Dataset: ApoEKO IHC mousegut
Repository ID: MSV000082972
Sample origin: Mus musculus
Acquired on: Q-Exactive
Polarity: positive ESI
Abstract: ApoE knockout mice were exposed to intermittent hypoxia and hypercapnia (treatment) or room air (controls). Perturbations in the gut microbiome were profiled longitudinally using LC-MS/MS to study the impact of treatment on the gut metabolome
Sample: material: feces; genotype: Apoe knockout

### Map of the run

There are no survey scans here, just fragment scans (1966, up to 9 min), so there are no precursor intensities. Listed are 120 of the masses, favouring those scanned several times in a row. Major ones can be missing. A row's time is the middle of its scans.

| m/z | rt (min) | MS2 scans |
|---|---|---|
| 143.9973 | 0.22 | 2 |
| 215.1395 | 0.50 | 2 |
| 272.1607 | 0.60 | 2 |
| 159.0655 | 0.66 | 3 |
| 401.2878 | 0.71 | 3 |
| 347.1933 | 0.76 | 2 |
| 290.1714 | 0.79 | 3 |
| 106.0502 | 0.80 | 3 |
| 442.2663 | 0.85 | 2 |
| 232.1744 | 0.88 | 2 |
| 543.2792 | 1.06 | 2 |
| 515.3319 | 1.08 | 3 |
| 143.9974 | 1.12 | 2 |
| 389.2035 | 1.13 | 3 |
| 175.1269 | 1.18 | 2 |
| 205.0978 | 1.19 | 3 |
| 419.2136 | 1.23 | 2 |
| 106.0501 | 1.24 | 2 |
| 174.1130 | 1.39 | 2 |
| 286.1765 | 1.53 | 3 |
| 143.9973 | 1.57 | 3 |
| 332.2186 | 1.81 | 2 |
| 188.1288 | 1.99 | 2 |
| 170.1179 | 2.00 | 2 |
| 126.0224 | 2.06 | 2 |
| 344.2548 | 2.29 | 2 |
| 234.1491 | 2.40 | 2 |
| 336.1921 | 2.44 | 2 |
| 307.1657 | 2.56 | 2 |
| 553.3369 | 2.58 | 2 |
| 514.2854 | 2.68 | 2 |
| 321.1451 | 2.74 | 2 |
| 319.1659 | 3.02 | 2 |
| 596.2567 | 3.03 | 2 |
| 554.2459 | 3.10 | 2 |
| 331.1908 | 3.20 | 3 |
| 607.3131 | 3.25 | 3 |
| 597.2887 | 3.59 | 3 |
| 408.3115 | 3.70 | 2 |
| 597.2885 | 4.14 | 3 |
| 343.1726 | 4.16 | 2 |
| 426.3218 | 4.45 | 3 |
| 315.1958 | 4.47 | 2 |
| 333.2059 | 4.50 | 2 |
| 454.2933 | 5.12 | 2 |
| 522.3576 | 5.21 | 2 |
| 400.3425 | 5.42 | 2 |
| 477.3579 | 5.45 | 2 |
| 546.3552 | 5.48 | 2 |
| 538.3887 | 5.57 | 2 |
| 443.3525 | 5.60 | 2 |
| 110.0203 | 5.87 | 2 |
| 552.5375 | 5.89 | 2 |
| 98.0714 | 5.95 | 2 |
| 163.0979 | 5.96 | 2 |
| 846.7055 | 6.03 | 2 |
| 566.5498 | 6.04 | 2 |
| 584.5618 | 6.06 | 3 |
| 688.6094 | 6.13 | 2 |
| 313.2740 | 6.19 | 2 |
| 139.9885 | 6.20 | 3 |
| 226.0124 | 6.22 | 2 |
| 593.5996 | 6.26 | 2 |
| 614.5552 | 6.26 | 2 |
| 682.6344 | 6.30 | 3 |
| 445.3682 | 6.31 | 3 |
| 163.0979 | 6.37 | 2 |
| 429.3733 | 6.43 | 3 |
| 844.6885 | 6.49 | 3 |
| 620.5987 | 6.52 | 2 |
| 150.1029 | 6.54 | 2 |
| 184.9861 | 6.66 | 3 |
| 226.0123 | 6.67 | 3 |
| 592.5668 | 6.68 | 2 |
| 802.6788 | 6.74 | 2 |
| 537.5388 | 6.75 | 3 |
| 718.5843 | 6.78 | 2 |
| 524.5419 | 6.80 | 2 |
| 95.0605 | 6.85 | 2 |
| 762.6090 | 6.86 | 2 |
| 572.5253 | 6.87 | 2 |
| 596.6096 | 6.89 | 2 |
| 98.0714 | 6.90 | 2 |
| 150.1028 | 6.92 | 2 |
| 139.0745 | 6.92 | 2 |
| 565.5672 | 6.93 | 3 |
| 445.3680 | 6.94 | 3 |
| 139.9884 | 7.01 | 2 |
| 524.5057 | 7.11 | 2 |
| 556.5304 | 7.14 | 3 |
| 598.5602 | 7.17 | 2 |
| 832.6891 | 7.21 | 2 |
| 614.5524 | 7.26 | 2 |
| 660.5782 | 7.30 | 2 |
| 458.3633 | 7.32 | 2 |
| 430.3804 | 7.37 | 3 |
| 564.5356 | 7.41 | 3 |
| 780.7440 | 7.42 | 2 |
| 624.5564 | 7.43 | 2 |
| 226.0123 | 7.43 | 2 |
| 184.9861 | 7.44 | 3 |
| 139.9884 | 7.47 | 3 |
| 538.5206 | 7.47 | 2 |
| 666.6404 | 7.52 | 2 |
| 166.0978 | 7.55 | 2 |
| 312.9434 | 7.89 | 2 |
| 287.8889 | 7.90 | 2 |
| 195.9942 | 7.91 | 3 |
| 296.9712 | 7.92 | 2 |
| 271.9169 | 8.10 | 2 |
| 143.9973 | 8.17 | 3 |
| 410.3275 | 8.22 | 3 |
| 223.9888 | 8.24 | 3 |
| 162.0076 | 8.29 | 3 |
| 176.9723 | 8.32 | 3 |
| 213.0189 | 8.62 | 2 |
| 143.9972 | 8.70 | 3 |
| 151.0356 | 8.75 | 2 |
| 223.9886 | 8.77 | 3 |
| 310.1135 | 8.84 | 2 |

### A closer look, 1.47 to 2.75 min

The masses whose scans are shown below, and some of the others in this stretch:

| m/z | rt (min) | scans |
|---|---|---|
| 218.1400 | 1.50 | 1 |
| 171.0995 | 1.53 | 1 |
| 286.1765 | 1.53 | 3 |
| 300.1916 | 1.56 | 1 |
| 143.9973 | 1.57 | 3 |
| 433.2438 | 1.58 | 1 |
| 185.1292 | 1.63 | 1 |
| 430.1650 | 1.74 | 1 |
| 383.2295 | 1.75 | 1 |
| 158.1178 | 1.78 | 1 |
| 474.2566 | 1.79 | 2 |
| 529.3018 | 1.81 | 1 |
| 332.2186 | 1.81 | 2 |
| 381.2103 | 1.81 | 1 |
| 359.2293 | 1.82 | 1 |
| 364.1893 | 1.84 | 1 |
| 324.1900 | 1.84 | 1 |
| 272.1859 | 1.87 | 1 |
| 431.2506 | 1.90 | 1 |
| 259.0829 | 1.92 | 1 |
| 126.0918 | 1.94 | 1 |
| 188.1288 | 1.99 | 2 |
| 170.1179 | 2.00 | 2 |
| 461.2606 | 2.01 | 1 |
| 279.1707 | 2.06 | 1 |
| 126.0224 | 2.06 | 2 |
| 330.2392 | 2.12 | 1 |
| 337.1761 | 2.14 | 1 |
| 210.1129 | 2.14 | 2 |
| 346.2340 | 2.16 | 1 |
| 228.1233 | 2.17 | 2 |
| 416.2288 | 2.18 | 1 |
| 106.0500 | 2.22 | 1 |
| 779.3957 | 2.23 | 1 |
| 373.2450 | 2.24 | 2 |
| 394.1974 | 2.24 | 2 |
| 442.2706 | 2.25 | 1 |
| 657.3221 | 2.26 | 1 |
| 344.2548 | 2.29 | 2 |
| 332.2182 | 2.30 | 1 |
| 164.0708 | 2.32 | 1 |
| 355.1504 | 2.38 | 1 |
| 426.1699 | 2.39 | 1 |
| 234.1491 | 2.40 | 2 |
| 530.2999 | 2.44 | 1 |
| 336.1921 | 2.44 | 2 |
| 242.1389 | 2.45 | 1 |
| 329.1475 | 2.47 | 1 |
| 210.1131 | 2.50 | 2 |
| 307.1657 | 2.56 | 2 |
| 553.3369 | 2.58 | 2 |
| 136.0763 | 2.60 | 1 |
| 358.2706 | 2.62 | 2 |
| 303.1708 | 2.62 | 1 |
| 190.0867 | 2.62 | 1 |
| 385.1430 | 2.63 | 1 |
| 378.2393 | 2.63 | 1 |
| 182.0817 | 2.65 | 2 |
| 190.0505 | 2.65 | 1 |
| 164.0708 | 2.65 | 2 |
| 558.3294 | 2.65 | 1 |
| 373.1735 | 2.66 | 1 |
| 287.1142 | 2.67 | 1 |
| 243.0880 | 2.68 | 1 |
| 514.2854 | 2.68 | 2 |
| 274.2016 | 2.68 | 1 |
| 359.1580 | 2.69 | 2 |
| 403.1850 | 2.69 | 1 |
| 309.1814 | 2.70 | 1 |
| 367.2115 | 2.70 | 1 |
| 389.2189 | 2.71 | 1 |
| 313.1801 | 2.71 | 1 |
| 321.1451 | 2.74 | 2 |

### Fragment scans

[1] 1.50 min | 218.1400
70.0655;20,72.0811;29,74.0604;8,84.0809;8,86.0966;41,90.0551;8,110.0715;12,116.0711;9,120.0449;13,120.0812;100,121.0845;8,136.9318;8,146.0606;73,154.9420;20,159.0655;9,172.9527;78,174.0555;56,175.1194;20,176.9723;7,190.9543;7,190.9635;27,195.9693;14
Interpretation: Ion formula probably C10H20NO4+. Much of the strong signal is not assigned to this ion.

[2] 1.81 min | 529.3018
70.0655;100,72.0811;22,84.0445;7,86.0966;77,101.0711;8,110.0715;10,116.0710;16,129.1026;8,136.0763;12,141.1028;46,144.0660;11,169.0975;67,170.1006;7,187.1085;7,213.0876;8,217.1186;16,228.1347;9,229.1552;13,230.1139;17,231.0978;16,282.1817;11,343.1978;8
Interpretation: Fragments with one fitting formula: 169.0975 C8H13N2O2+, 144.0660 C6H10NO3+, 141.1028 C7H13N2O+, 136.0763 C8H10NO+, 129.1026 C6H13N2O+, 116.0710 C5H10NO2+, 110.0715 C5H8N3+, 101.0711 C4H9N2O+, 86.0966 C5H12N+, 84.0445 C4H6NO+, 72.0811 C4H10N+, 70.0655 C4H8N+. No formula scored well. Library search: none.

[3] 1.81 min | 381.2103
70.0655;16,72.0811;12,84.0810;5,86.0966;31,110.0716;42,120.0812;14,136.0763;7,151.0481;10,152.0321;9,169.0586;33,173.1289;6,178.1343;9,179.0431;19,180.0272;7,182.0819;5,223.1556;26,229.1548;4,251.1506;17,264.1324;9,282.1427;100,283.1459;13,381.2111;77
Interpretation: Ion formula probably C16H30N4NaO5+. A better scan would help confirm this.
Fragment ions:
m/z 70.0655 C4H8N+
m/z 72.0811 C4H10N+
m/z 84.0810 C5H10N+
m/z 86.0966 C5H12N+
m/z 110.0716 C5H8N3+
m/z 120.0812 C8H10N+
m/z 136.0763 C8H10NO+
m/z 151.0481 C5H8N2NaO2+
m/z 152.0321 C5H7NNaO3+
m/z 169.0586 C5H10N2NaO3+
m/z 173.1289 C8H17N2O2+
m/z 178.1343 C10H16N3+
m/z 179.0431 C6H8N2NaO3+
m/z 180.0272 C6H7NNaO4+
m/z 182.0819 C9H12NO3+
m/z 223.1556 C11H19N4O+
m/z 229.1548 C11H21N2O3+
m/z 251.1506 C12H19N4O2+
m/z 264.1324 C11H19N3NaO3+
m/z 282.1427 C11H21N3NaO4+ (C5H9NO lost)
m/z 381.2111 C16H30N4NaO5+ (precursor)

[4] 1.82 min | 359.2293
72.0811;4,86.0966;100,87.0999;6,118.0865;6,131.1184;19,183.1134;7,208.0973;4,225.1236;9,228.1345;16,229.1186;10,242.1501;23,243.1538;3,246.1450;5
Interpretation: [M+H]+ of C16H30N4O5; a weak lead is Ile-Gln-Val, CCC(C)C(N)C(=O)NC(CCC(N)=O)C(=O)NC(C(=O)O)C(C)C or something close to it. Class: Carboxylic acids and derivatives.
Fragment ions:
m/z 72.0811 C4H10N+
m/z 86.0966 C5H12N+
m/z 118.0865 C5H12NO2+
m/z 131.1184 C6H15N2O+
m/z 183.1134 C9H15N2O2+
m/z 225.1236 C11H17N2O3+
m/z 228.1345 C10H18N3O3+
m/z 229.1186 C10H17N2O4+
m/z 242.1501 C11H20N3O3+
m/z 246.1450 C10H20N3O4+
Structure candidates for C16H30N4O5 [M+H]+, most likely first:
Ile-Gln-Val, CCC(C)C(N)C(=O)NC(CCC(N)=O)C(=O)NC(C(=O)O)C(C)C (0.38)
Leu-Gln-Val, CC(C)CC(N)C(=O)NC(CCC(N)=O)C(=O)NC(C(=O)O)C(C)C (0.11)
other (0.51)

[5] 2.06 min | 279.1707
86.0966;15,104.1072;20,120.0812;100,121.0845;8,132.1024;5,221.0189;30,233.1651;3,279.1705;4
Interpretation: [M+H]+ of C15H22N2O3; a weak lead is H-Phe-Leu-OH, CC(C)CC(NC(=O)C(N)Cc1ccccc1)C(=O)O or something close to it. Class: Carboxylic acids and derivatives.
Fragment ions:
m/z 86.0966 C5H12N+
m/z 104.1072 C5H14NO+
m/z 120.0812 C8H10N+
m/z 132.1024 C6H14NO2+
m/z 279.1705 C15H23N2O3+ (precursor)

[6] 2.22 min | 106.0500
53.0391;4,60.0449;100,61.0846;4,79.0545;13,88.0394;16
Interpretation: [M+H]+ of C3H7NO3, probably SERINE, NC(CO)C(=O)O. Class: Carboxylic acids and derivatives.
Fragment ions:
m/z 60.0449 C2H6NO+ (CH2O2 lost)
m/z 88.0394 C3H6NO2+ (H2O lost)
Structure candidates for C3H7NO3 [M+H]+, most likely first:
SERINE, NC(CO)C(=O)O (0.84)
other (0.16)

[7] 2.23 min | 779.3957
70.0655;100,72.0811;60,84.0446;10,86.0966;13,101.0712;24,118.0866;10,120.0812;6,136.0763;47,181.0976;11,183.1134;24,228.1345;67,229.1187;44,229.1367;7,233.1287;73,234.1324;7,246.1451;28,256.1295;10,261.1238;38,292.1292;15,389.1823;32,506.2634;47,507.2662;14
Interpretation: Fragments with one fitting formula: 136.0763 C8H10NO+, 120.0812 C8H10N+, 118.0866 C5H12NO2+, 101.0712 C4H9N2O+, 86.0966 C5H12N+, 84.0446 C4H6NO+, 72.0811 C4H10N+, 70.0655 C4H8N+. No formula scored well. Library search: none.

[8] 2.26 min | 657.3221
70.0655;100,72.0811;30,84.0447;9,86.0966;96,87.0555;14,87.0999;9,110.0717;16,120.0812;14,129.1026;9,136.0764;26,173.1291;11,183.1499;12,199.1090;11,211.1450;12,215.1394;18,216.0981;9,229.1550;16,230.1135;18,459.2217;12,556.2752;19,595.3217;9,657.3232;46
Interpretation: Ion formula probably C30H46N6NaO9+. Another ion of the same compound would help confirm this.
Fragment ions:
m/z 70.0655 C4H8N+
m/z 72.0811 C4H10N+
m/z 84.0447 C4H6NO+
m/z 86.0966 C5H12N+
m/z 87.0555 C3H7N2O+
m/z 110.0717 C5H8N3+
m/z 120.0812 C8H10N+
m/z 129.1026 C6H13N2O+
m/z 136.0764 C8H10NO+
m/z 173.1291 C8H17N2O2+
m/z 183.1499 C10H19N2O+
m/z 211.1450 C11H19N2O2+
m/z 215.1394 C10H19N2O3+
m/z 216.0981 C8H14N3O4+
m/z 229.1550 C11H21N2O3+
m/z 230.1135 C9H16N3O4+
m/z 556.2752 C26H39N5NaO7+
m/z 595.3217 C29H44N6NaO6+ (CH2O3 lost)
m/z 657.3232 C30H46N6NaO9+ (precursor)

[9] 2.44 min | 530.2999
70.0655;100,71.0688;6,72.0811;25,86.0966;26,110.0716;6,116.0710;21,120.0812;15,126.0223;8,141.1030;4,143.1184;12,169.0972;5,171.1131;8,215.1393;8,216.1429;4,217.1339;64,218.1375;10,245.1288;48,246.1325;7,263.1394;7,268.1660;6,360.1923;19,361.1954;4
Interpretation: C27H40N5O6+; most likely C27H39N5O6 as [M+H]+. No structure assigned. Class: Polypeptides.
Fragment ions:
m/z 70.0655 C4H8N+
m/z 72.0811 C4H10N+
m/z 86.0966 C5H12N+
m/z 110.0716 C5H8N3+
m/z 116.0710 C5H10NO2+
m/z 120.0812 C8H10N+
m/z 143.1184 C7H15N2O+
m/z 169.0972 C8H13N2O2+
m/z 171.1131 C8H15N2O2+
m/z 215.1393 C10H19N2O3+
m/z 217.1339 C13H17N2O+
m/z 245.1288 C14H17N2O2+
m/z 263.1394 C14H19N2O3+
m/z 268.1660 C13H22N3O3+
m/z 360.1923 C19H26N3O4+

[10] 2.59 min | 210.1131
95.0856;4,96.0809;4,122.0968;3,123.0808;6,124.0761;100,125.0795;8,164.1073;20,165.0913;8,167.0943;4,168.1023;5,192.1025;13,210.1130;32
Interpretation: Composition C11H16NO3+; not identified further.
Fragment ions:
m/z 95.0856 C7H11+
m/z 96.0809 C6H10N+
m/z 123.0808 C8H11O+ (C3H5NO2 lost)
m/z 124.0761 C7H10NO+ (C4H6O2 lost)
m/z 164.1073 C10H14NO+ (CH2O2 lost)
m/z 165.0913 C10H13O2+ (CH3NO lost)
m/z 168.1023 C9H14NO2+ (C2H2O lost)
m/z 192.1025 C11H14NO2+ (H2O lost)
m/z 210.1130 C11H16NO3+ (precursor)

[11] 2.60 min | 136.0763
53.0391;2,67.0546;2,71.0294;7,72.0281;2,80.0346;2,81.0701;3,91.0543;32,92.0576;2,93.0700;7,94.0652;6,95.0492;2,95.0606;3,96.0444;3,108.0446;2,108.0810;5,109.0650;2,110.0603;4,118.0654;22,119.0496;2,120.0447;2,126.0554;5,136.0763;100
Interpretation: Composition C8H10NO+; not identified further.
Fragment ions:
m/z 53.0391 C4H5+ (C4H5NO lost)
m/z 67.0546 C5H7+ (C3H3NO lost)
m/z 81.0701 C6H9+ (C2HNO lost)
m/z 91.0543 C7H7+ (CH3NO lost)
m/z 93.0700 C7H9+ (HNCO lost)
m/z 94.0652 C6H8N+ (C2H2O lost)
m/z 95.0492 C6H7O+ (C2H3N lost)
m/z 96.0444 C5H6NO+ (C3H4 lost)
m/z 108.0446 C6H6NO+ (C2H4 lost)
m/z 108.0810 C7H10N+ (CO lost)
m/z 109.0650 C7H9O+ (HCN lost)
m/z 110.0603 C6H8NO+ (C2H2 lost)
m/z 118.0654 C8H8N+ (H2O lost)
m/z 119.0496 C8H7O+ (NH3 lost)
m/z 120.0447 C7H6NO+ (CH4 lost)
m/z 136.0763 C8H10NO+ (precursor)

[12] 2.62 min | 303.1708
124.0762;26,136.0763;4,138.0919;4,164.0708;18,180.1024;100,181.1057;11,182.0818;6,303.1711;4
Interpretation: Ion formula probably C17H23N2O3+.
Fragment ions:
m/z 124.0762 C7H10NO+
m/z 136.0763 C8H10NO+
m/z 164.0708 C9H10NO2+
m/z 180.1024 C10H14NO2+
m/z 182.0818 C9H12NO3+
m/z 303.1711 C17H23N2O3+ (precursor)

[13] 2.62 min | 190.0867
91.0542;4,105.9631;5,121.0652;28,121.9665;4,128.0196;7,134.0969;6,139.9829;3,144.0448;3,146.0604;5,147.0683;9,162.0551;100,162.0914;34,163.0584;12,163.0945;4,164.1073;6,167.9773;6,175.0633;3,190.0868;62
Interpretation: Ion formula probably C11H12NO2+.
Fragment ions:
m/z 91.0542 C7H7+ (C4H5NO2 lost)
m/z 121.0652 C8H9O+ (C3H3NO lost)
m/z 134.0969 C9H12N+ (C2O2 lost)
m/z 146.0604 C9H8NO+ (C2H4O lost)
m/z 162.0551 C9H8NO2+ (C2H4 lost)
m/z 162.0914 C10H12NO+ (CO lost)
m/z 190.0868 C11H12NO2+ (precursor)

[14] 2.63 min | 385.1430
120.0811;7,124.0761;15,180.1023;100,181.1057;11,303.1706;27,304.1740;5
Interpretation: Candidate ion formulas, none certain: C17H25N2O6S+ 0.71. Top candidate: [M+H]+ of C17H24N2O6S. If C17H25N2O6S+: peaks explained: 303.1706 C17H23N2O3+, 180.1023 C10H14NO2+, 124.0761 C7H10NO+, 120.0811 C8H10N+. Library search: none.

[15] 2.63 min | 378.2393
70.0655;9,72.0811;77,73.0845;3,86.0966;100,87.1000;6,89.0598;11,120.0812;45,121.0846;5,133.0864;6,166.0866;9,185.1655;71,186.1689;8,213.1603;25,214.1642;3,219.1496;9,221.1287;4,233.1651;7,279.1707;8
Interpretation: C20H32N3O4+; most likely C20H31N3O4 as [M+H]+. No structure assigned. Class: Polypeptides.
Fragment ions:
m/z 70.0655 C4H8N+
m/z 72.0811 C4H10N+
m/z 86.0966 C5H12N+
m/z 120.0812 C8H10N+
m/z 166.0866 C9H12NO2+
m/z 185.1655 C10H21N2O+
m/z 213.1603 C11H21N2O2+
m/z 219.1496 C13H19N2O+
m/z 221.1287 C12H17N2O2+
m/z 233.1651 C14H21N2O+
m/z 279.1707 C15H23N2O3+ (C5H9NO lost)
Structure candidates for C20H31N3O4 [M+H]+, most likely first:
Val-Leu-Phe, CC(C)CC(NC(=O)C(N)C(C)C)C(=O)NC(Cc1ccccc1)C(=O)O (0.19)
Val-Ile-Phe, CCC(C)C(NC(=O)C(N)C(C)C)C(=O)NC(Cc1ccccc1)C(=O)O (0.08)
other (0.73)

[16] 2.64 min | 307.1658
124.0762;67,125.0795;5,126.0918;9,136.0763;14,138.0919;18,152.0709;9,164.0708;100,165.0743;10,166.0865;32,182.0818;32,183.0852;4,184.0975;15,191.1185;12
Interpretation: Ion formula probably C16H23N2O4+. A better scan would help confirm this.
Fragment ions:
m/z 124.0762 C7H10NO+
m/z 126.0918 C7H12NO+
m/z 136.0763 C8H10NO+
m/z 138.0919 C8H12NO+
m/z 152.0709 C8H10NO2+
m/z 164.0708 C9H10NO2+
m/z 166.0865 C9H12NO2+
m/z 182.0818 C9H12NO3+
m/z 184.0975 C9H14NO3+
m/z 191.1185 C11H15N2O+

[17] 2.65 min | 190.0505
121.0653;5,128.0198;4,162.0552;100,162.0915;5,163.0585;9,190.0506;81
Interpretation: Tentatively Kynurenic acid, O=C(O)c1cc(=O)c2ccccc2[nH]1 (C10H7NO3, [M+H]+). Class: Quinolines and derivatives.
Fragment ions:
m/z 162.0552 C9H8NO2+ (CO lost)
m/z 190.0506 C10H8NO3+ (precursor)
Structure candidates for C10H7NO3 [M+H]+, most likely first:
Kynurenic acid, O=C(O)c1cc(=O)c2ccccc2[nH]1 (0.54)
8-hydroxy-2-quinolinecarboxylic acid, O=C(O)c1ccc2cccc(O)c2n1 (0.05)
other (0.41)

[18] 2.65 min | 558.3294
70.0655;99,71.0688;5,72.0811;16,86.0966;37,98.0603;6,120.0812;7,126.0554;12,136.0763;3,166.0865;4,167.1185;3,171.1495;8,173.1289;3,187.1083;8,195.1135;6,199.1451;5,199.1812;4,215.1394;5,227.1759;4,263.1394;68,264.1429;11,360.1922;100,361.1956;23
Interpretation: [M+H]+ of C29H43N5O6; probably CC(C)C(N)C(=O)NC(C(=O)N1CCCC1C(=O)N1CCCC1C(=O)NC(Cc1ccccc1)C(=O)O)C(C)C or a near isomer. Class: Polypeptides.
Fragment ions:
m/z 70.0655 C4H8N+
m/z 72.0811 C4H10N+
m/z 86.0966 C5H12N+
m/z 98.0603 C5H8NO+
m/z 120.0812 C8H10N+
m/z 126.0554 C6H8NO2+
m/z 166.0865 C9H12NO2+
m/z 171.1495 C9H19N2O+
m/z 187.1083 C8H15N2O3+
m/z 195.1135 C10H15N2O2+
m/z 199.1451 C10H19N2O2+
m/z 199.1812 C11H23N2O+
m/z 215.1394 C10H19N2O3+
m/z 227.1759 C12H23N2O2+
m/z 263.1394 C14H19N2O3+
m/z 360.1922 C19H26N3O4+

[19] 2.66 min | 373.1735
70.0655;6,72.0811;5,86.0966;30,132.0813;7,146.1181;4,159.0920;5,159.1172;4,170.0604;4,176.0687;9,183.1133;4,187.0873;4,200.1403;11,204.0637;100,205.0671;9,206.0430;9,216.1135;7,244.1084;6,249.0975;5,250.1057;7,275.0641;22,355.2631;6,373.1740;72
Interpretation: Fragments with one fitting formula: 159.0920 C10H11N2+, 132.0813 C9H10N+, 86.0966 C5H12N+, 70.0655 C4H8N+. Candidate ion formulas, none certain: C16H21N8O3+ 0.11. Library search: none.

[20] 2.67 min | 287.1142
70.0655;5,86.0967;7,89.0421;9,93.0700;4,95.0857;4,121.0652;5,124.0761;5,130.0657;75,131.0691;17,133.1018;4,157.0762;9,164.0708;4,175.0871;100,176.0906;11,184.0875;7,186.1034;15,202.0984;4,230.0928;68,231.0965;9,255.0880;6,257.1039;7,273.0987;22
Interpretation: Ion formula probably C14H15N4O3+.
Fragment ions:
m/z 70.0655 C4H8N+
m/z 121.0652 C8H9O+
m/z 124.0761 C7H10NO+
m/z 130.0657 C9H8N+
m/z 133.1018 C10H13+
m/z 157.0762 C10H9N2+
m/z 175.0871 C10H11N2O+
m/z 184.0875 C11H10N3+
m/z 186.1034 C11H12N3+
m/z 202.0984 C11H12N3O+ (C3H3NO2 lost)
m/z 230.0928 C12H12N3O2+ (C2H3NO lost)
m/z 255.0880 C13H11N4O2+ (CH4O lost)
m/z 257.1039 C13H13N4O2+ (CH2O lost)
m/z 273.0987 C13H13N4O3+ (CH2 lost)

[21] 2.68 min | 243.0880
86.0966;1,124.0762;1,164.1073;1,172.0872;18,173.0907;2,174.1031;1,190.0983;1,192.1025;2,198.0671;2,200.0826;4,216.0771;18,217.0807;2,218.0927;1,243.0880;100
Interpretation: Level 2: lumichrome | C12H10N4O2 | [M+H]+ | Cc1cc2nc3nc(O)nc(O)c3nc2cc1C. Class: Pteridines and derivatives.
Fragment ions:
m/z 172.0872 C10H10N3+ (C2HNO2 lost)
m/z 198.0671 C11H8N3O+ (CH3NO lost)
m/z 200.0826 C11H10N3O+ (HNCO lost)
m/z 216.0771 C11H10N3O2+ (HCN lost)
m/z 243.0880 C12H11N4O2+ (precursor)

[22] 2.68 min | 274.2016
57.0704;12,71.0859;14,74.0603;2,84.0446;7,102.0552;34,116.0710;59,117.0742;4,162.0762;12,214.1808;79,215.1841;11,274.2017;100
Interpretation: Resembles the [M+H]+ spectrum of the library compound (CCCCCCCCNC(CC(=O)O)C(=O)O, m/z 246.1700); the precursor differs by +C2H4. Likely C14H27NO4, observed as [M+H]+. Treat the relationship as a lead only.
Fragment ions:
m/z 57.0704 C4H9+
m/z 71.0859 C5H11+
m/z 84.0446 C4H6NO+
m/z 102.0552 C4H8NO2+
m/z 116.0710 C5H10NO2+
m/z 162.0762 C6H12NO4+
m/z 214.1808 C12H24NO2+ (C2H4O2 lost)
m/z 274.2017 C14H28NO4+ (precursor)

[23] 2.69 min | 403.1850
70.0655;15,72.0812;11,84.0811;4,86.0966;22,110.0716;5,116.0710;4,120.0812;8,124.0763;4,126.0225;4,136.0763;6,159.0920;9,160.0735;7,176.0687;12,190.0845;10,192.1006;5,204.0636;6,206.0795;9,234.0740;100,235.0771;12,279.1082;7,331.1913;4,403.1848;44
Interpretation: Fragments with one fitting formula: 159.0920 C10H11N2+, 136.0763 C8H10NO+, 120.0812 C8H10N+, 86.0966 C5H12N+, 72.0812 C4H10N+, 70.0655 C4H8N+. No formula scored well. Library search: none.

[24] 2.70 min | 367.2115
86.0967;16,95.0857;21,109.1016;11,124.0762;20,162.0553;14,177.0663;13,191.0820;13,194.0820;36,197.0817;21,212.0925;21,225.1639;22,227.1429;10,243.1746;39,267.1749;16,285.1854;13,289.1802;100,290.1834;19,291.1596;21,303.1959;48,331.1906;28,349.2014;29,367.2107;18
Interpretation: Neutral losses: H2O to 349.2014, 2 H2O to 331.1906, CH2O2 + H2O to 303.1959. Fragments with one fitting formula: 124.0762 C7H10NO+, 109.1016 C8H13+, 95.0857 C7H11+, 86.0967 C5H12N+. No formula scored well. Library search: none.

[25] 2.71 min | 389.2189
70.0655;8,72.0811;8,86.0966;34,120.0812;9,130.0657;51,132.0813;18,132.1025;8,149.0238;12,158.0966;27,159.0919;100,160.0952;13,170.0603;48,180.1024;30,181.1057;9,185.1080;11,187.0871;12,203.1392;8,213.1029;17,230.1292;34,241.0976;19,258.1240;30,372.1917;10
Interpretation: [M+H]+ of C20H28N4O4; a weak lead is CC(C)CC(NC(=O)C(C)NC(=O)C(N)Cc1c[nH]c2ccccc12)C(=O)O or something close to it.
Fragment ions:
m/z 70.0655 C4H8N+
m/z 72.0811 C4H10N+
m/z 86.0966 C5H12N+
m/z 120.0812 C8H10N+
m/z 130.0657 C9H8N+
m/z 132.0813 C9H10N+
m/z 132.1025 C6H14NO2+
m/z 149.0238 C8H5O3+
m/z 158.0966 C11H12N+
m/z 159.0919 C10H11N2+
m/z 170.0603 C11H8NO+
m/z 180.1024 C10H14NO2+
m/z 185.1080 C12H13N2+
m/z 187.0871 C11H11N2O+
m/z 203.1392 C9H19N2O3+
m/z 213.1029 C13H13N2O+
m/z 230.1292 C13H16N3O+
m/z 241.0976 C14H13N2O2+
m/z 258.1240 C14H16N3O2+
m/z 372.1917 C20H26N3O4+ (NH3 lost)
Structure candidates for C20H28N4O4 [M+H]+, most likely first:
CC(C)CC(NC(=O)C(C)NC(=O)C(N)Cc1c[nH]c2ccccc12)C(=O)O (0.15)
CCC(C)C(NC(=O)C(C)NC(=O)C(N)Cc1c[nH]c2ccccc12)C(=O)O (0.08)
other (0.77)

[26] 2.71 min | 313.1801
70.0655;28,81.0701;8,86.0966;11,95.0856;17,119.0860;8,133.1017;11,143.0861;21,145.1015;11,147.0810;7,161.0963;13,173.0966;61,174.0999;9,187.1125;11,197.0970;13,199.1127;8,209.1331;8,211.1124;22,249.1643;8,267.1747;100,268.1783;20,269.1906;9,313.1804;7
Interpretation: Formula only (level 4): ion C20H25O3+; adduct uncertain.
Fragment ions:
m/z 81.0701 C6H9+
m/z 95.0856 C7H11+
m/z 119.0860 C9H11+
m/z 133.1017 C10H13+
m/z 143.0861 C11H11+
m/z 145.1015 C11H13+
m/z 147.0810 C10H11O+
m/z 161.0963 C11H13O+
m/z 173.0966 C12H13O+
m/z 187.1125 C13H15O+
m/z 197.0970 C14H13O+
m/z 199.1127 C14H15O+
m/z 209.1331 C16H17+
m/z 211.1124 C15H15O+
m/z 249.1643 C19H21+ (CH2O2 + H2O lost)
m/z 267.1747 C19H23O+ (CH2O2 lost)
m/z 269.1906 C19H25O+ (CO2 lost)
m/z 313.1804 C20H25O3+ (precursor)

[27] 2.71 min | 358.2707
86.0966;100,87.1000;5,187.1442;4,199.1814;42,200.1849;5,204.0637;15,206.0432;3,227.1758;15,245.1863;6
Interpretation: C18H36N3O4+; most likely C18H35N3O4 as [M+H]+. No structure assigned.
Fragment ions:
m/z 86.0966 C5H12N+
m/z 199.1814 C11H23N2O+
m/z 227.1758 C12H23N2O2+
m/z 245.1863 C12H25N2O3+
Structure candidates for C18H35N3O4 [M+H]+, most likely first:
Leu-leu-leu, CC(C)CC(N)C(=O)NC(CC(C)C)C(=O)NC(CC(C)C)C(=O)O (0.15)
Ile-Ile-Ile, CCC(C)C(N)C(=O)NC(C(=O)NC(C(=O)O)C(C)CC)C(C)CC (0.04)
other (0.81)

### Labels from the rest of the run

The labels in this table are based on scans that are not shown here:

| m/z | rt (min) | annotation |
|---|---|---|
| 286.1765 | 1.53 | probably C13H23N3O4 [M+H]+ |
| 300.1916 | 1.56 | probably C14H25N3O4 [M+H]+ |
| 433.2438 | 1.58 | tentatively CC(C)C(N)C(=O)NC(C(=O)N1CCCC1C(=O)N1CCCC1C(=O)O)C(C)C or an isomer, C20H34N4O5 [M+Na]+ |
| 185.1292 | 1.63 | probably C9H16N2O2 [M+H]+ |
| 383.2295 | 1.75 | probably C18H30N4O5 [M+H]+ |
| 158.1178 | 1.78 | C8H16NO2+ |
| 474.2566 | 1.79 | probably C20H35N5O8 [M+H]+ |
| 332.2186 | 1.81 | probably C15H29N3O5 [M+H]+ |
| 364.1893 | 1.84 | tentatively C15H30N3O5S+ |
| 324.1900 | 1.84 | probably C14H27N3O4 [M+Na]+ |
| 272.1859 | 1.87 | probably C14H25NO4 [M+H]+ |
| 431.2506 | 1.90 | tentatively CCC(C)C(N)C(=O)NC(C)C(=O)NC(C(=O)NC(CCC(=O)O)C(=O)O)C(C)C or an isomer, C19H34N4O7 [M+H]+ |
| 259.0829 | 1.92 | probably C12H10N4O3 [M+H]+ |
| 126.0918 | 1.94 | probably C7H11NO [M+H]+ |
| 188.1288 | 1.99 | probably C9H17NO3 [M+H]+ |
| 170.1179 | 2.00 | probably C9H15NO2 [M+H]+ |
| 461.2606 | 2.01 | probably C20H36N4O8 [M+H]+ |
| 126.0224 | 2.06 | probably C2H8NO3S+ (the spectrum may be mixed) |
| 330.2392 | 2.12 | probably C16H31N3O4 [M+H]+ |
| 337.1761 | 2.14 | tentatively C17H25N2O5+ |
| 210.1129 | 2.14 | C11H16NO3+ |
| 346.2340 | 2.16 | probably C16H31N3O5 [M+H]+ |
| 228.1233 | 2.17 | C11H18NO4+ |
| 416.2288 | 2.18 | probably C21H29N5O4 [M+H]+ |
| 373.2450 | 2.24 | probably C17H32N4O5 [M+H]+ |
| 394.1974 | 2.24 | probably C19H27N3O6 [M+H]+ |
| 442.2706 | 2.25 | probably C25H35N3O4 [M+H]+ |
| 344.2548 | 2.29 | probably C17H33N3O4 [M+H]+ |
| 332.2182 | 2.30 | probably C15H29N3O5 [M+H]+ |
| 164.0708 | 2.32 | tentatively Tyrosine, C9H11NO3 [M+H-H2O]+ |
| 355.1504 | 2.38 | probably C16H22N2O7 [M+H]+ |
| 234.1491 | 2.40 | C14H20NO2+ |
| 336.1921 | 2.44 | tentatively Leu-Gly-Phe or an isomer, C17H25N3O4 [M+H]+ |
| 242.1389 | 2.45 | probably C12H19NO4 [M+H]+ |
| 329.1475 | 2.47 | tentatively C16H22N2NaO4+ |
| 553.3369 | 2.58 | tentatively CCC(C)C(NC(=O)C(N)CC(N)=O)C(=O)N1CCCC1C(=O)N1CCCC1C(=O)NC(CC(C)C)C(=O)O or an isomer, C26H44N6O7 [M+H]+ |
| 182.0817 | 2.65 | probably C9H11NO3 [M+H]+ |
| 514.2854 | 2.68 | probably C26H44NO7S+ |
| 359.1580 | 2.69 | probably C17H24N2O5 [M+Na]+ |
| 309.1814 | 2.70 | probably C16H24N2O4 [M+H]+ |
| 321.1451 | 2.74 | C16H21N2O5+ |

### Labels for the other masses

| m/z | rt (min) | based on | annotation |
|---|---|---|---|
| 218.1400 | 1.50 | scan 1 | tentatively C10H20NO4+ (the spectrum may be mixed) |
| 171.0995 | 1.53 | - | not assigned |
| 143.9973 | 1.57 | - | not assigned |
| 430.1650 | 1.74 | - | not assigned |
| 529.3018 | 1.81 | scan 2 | not assigned |
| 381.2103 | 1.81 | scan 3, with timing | probably [M+Na]+ of the molecule that gives 359.2293 (tentatively Ile-Gln-Val or an isomer) |
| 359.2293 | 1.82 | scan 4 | tentatively Ile-Gln-Val or an isomer, C16H30N4O5 [M+H]+ |
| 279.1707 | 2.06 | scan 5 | tentatively H-Phe-Leu-OH or an isomer, C15H22N2O3 [M+H]+ |
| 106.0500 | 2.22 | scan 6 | likely SERINE, C3H7NO3 [M+H]+ |
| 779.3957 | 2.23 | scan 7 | not assigned |
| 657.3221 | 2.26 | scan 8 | tentatively C30H46N6NaO9+ |
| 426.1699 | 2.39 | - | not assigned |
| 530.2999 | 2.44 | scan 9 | probably C27H39N5O6 [M+H]+ |
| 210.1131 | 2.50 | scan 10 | C11H16NO3+ |
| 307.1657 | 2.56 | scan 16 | tentatively C16H23N2O4+ |
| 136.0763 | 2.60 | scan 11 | C8H10NO+ |
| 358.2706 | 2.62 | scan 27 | probably C18H35N3O4 [M+H]+ |
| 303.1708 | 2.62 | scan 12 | tentatively C17H23N2O3+ |
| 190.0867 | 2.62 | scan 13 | tentatively C11H12NO2+ |
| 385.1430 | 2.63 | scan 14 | not assigned |
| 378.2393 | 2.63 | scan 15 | probably C20H31N3O4 [M+H]+ |
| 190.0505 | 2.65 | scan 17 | tentatively Kynurenic acid, C10H7NO3 [M+H]+ |
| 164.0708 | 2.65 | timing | probably [M+H-H2O]+ of the molecule that gives 182.0817 (C9H11NO3) |
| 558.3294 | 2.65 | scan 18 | likely CC(C)C(N)C(=O)NC(C(=O)N1CCCC1C(=O)N1CCCC1C(=O)NC(Cc1ccccc1)C(=O)O)C(C)C or an isomer, C29H43N5O6 [M+H]+ |
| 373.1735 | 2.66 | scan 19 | not assigned |
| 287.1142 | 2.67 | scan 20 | tentatively C14H15N4O3+ |
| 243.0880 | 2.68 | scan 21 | putatively lumichrome, C12H10N4O2 [M+H]+ |
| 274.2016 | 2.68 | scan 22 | probably C14H27NO4 [M+H]+ |
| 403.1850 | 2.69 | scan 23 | not assigned |
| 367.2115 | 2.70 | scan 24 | not assigned |
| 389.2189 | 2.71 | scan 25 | tentatively CC(C)CC(NC(=O)C(C)NC(=O)C(N)Cc1c[nH]c2ccccc12)C(=O)O or an isomer, C20H28N4O4 [M+H]+ |
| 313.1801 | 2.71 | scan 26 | C20H25O3+ |

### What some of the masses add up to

- At 1.82 min, 2 masses probably come from one molecule, tentatively Ile-Gln-Val or an isomer (C16H30N4O5): 359.2293 [M+H]+ and 381.2103 [M+Na]+.
- At 2.65 min, 2 masses probably come from one molecule, C9H11NO3: 182.0817 [M+H]+ and 164.0708 [M+H-H2O]+.